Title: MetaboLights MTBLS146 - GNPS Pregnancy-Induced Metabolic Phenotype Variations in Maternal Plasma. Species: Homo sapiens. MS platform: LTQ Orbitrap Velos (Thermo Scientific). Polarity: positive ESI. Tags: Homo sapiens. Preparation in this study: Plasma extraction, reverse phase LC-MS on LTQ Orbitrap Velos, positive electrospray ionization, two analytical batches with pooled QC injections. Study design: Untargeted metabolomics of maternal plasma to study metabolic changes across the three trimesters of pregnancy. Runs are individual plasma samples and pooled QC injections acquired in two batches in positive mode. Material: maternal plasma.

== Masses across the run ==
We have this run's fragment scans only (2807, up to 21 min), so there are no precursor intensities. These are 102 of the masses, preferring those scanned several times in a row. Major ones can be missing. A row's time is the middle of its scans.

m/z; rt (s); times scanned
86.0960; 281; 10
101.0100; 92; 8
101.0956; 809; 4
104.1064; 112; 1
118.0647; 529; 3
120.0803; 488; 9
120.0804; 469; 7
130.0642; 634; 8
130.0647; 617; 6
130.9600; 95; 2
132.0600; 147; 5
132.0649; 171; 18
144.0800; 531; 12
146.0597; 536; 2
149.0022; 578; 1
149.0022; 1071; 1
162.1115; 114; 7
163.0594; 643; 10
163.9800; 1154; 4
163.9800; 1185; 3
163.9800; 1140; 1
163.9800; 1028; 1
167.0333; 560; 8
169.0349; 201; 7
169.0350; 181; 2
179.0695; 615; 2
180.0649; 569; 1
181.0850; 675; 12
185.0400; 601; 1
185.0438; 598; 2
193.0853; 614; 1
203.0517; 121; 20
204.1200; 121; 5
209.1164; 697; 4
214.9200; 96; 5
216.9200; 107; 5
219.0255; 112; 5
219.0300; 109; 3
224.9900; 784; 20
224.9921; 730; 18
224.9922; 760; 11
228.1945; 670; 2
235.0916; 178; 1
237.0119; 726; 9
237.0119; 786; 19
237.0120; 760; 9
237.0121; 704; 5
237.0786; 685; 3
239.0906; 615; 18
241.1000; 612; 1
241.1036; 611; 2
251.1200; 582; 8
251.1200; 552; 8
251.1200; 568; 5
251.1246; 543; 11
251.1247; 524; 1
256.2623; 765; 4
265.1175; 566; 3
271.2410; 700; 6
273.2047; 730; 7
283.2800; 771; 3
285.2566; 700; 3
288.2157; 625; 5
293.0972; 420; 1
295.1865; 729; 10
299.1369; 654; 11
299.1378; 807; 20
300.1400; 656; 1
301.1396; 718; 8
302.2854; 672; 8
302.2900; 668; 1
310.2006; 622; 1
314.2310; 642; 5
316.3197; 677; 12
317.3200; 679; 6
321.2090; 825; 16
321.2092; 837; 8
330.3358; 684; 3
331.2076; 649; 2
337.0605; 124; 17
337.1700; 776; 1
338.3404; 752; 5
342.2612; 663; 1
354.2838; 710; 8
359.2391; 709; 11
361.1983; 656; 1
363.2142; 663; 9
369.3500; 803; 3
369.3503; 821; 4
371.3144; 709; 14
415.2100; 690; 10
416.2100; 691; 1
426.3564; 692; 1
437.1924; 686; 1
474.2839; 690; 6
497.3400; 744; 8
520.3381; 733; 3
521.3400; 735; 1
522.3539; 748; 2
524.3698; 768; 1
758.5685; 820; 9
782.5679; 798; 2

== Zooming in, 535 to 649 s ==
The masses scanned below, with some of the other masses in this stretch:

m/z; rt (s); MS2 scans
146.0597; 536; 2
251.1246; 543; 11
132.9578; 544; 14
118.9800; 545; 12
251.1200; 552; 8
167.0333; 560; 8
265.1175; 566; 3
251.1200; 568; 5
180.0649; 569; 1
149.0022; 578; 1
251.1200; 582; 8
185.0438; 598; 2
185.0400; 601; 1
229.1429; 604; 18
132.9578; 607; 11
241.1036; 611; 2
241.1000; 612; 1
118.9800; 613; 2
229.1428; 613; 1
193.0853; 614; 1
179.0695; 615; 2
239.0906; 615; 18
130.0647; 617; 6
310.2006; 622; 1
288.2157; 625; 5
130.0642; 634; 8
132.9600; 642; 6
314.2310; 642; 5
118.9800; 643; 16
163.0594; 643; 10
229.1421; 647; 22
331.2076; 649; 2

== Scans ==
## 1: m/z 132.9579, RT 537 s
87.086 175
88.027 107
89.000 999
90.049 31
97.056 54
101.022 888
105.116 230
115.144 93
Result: Likely inorganic or metal-containing ion. This scan alone may not settle the call. (p = 0.59)

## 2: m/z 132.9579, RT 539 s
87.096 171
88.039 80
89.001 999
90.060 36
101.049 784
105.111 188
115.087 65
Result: Likely inorganic or metal-containing ion. This scan alone may not settle the call. (p = 0.55)

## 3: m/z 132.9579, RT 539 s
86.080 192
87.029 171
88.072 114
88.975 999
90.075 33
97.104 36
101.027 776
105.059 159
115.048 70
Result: Likely inorganic or metal-containing ion. This scan alone may not settle the call. (p = 0.74)

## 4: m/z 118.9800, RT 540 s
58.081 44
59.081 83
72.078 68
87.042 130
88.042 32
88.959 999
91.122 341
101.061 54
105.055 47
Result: Likely inorganic or metal-containing ion. This scan alone may not settle the call. (p = 0.78)

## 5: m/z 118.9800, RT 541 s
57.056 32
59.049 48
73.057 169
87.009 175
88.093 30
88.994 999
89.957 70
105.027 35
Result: Likely inorganic or metal-containing ion. This scan alone may not settle the call. (p = 0.78)

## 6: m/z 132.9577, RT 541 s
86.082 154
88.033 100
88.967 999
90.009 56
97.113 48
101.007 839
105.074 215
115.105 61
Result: Likely inorganic or metal-containing ion. This scan alone may not settle the call. (p = 0.68)

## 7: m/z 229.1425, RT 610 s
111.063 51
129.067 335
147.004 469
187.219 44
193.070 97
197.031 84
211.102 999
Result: Tentative composition C12H21O4+. This scan alone may not settle the call. Much of the strong signal is not assigned to this ion.

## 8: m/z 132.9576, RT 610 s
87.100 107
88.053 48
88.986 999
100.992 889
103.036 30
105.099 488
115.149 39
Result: Likely inorganic or metal-containing ion. This scan alone may not settle the call. (p = 0.78)

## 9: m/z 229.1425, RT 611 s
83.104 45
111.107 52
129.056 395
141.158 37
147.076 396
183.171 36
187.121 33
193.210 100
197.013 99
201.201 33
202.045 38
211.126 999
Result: Tentative composition C12H21O4+. This scan alone may not settle the call. Much of the strong signal is not assigned to this ion.

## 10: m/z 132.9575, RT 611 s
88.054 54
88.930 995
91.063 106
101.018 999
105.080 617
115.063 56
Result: Likely inorganic or metal-containing ion. This scan alone may not settle the call. (p = 0.62)

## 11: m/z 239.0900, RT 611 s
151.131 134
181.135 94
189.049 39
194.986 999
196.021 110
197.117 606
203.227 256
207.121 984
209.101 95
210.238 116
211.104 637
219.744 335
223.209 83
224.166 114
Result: Tentative composition C12H15O5+. This scan alone may not settle the call. Much of the strong signal is not assigned to this ion.

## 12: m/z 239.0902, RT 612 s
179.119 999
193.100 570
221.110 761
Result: Tentative composition C12H15O5+. This scan alone may not settle the call. Much of the strong signal is not assigned to this ion.

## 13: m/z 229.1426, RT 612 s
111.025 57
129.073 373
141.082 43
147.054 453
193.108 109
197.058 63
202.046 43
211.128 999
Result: Tentative composition C12H21O4+. This scan alone may not settle the call. Much of the strong signal is not assigned to this ion.

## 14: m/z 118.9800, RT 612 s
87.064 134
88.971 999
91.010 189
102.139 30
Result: Likely inorganic or metal-containing ion. This scan alone may not settle the call. (p = 0.78)

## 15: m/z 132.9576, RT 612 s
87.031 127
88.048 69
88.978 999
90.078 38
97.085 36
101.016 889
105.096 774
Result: Likely inorganic or metal-containing ion. This scan alone may not settle the call. (p = 0.75)

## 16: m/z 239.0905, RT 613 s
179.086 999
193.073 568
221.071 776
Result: Tentative composition C12H15O5+. This scan alone may not settle the call. Much of the strong signal is not assigned to this ion.

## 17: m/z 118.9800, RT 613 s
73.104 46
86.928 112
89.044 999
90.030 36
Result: Likely inorganic or metal-containing ion. This scan alone may not settle the call. (p = 0.78)

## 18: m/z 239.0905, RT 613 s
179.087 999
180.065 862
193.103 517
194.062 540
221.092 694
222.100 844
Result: Tentative composition C12H15O5+. This scan alone may not settle the call. Much of the strong signal is not assigned to this ion.

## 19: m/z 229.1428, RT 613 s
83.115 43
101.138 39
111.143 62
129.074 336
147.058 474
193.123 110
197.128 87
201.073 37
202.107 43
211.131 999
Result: Tentative composition C12H21O4+. This scan alone may not settle the call. (p = 0.88).
Assigned peaks:
  193.123 C12H17O2+ (2 H2O lost)
  211.131 C12H19O3+ (H2O lost)

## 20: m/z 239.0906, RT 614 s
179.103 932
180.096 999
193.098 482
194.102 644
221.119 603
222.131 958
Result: Tentative composition C12H15O5+. This scan alone may not settle the call. Much of the strong signal is not assigned to this ion.

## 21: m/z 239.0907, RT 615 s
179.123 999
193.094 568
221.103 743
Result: Tentative composition C12H15O5+. This scan alone may not settle the call. Much of the strong signal is not assigned to this ion.

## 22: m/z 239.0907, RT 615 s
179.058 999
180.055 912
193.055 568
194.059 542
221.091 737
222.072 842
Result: Tentative composition C12H15O5+. This scan alone may not settle the call. Much of the strong signal is not assigned to this ion.

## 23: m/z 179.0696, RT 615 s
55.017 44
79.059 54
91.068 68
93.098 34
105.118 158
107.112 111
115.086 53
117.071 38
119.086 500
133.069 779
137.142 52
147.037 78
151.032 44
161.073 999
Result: Tentative composition C10H11O3+. This scan alone may not settle the call. Much of the strong signal is not assigned to this ion.

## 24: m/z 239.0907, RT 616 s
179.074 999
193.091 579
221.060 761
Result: Tentative composition C12H15O5+. This scan alone may not settle the call. Much of the strong signal is not assigned to this ion.

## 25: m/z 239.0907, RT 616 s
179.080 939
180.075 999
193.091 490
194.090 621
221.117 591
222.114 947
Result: Tentative composition C12H15O5+. This scan alone may not settle the call. Much of the strong signal is not assigned to this ion.

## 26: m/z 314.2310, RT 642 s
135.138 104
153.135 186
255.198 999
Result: Tentative composition C17H32NO4+. This scan alone may not settle the call. Much of the strong signal is not assigned to this ion.

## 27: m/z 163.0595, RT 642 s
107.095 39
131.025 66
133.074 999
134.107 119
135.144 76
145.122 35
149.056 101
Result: Tentative composition C6H11O5+. This scan alone may not settle the call. Much of the strong signal is not assigned to this ion.

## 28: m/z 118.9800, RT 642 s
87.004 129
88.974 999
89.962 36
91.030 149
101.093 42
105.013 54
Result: Likely inorganic or metal-containing ion. This scan alone may not settle the call. (p = 0.78)

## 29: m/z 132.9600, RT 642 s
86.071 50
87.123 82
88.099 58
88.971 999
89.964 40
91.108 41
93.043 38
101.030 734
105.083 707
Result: Likely inorganic or metal-containing ion. This scan alone may not settle the call. (p = 0.78)

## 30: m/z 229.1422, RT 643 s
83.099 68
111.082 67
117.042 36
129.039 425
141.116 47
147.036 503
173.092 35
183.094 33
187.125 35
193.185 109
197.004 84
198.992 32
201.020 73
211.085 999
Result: Tentative composition C12H21O4+. This scan alone may not settle the call. Much of the strong signal is not assigned to this ion.

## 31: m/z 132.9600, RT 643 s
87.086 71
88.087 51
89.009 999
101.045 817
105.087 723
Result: Likely inorganic or metal-containing ion. This scan alone may not settle the call. (p = 0.78)

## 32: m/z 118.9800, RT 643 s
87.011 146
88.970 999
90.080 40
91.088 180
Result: Likely inorganic or metal-containing ion. This scan alone may not settle the call. (p = 0.78)

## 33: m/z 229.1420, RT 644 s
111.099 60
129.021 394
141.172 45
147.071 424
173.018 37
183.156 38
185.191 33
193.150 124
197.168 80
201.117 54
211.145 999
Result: Composition C12H21O4+; not identified further. This scan alone may not settle the call. Much of the strong signal is not assigned to this ion.

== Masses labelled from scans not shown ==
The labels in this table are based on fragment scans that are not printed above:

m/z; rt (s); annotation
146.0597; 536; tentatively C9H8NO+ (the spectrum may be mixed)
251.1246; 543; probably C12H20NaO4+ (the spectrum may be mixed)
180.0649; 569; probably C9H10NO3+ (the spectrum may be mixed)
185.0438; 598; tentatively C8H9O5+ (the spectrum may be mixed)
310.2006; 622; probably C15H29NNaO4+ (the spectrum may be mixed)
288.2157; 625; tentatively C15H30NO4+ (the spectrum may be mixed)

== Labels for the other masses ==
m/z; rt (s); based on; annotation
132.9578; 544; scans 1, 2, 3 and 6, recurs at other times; probably an inorganic or metal-containing ion (perhaps background, or a peak's tail)
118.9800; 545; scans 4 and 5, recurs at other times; probably an inorganic or metal-containing ion (perhaps background, or a peak's tail)
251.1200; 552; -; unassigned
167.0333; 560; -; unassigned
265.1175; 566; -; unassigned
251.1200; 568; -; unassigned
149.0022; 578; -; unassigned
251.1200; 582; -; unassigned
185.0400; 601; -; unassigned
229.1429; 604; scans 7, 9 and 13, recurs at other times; tentatively C12H21O4+ (the spectrum may be mixed) (perhaps background, or a peak's tail)
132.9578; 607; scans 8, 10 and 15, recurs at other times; probably an inorganic or metal-containing ion (perhaps background, or a peak's tail)
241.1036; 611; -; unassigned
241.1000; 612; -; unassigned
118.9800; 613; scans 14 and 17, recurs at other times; probably an inorganic or metal-containing ion (perhaps background, or a peak's tail)
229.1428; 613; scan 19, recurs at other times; tentatively C12H21O4+ (perhaps background, or a peak's tail)
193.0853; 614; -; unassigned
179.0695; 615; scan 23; tentatively C10H11O3+ (the spectrum may be mixed)
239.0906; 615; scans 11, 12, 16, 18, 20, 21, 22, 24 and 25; tentatively C12H15O5+ (the spectrum may be mixed)
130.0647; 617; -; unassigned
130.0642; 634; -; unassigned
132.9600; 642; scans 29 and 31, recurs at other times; probably an inorganic or metal-containing ion (perhaps background, or a peak's tail)
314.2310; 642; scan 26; tentatively C17H32NO4+ (the spectrum may be mixed)
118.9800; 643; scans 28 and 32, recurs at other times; probably an inorganic or metal-containing ion (perhaps background, or a peak's tail)
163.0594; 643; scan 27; tentatively C6H11O5+ (the spectrum may be mixed)
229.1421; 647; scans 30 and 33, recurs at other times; tentatively C12H21O4+ (the spectrum may be mixed) (perhaps background, or a peak's tail)
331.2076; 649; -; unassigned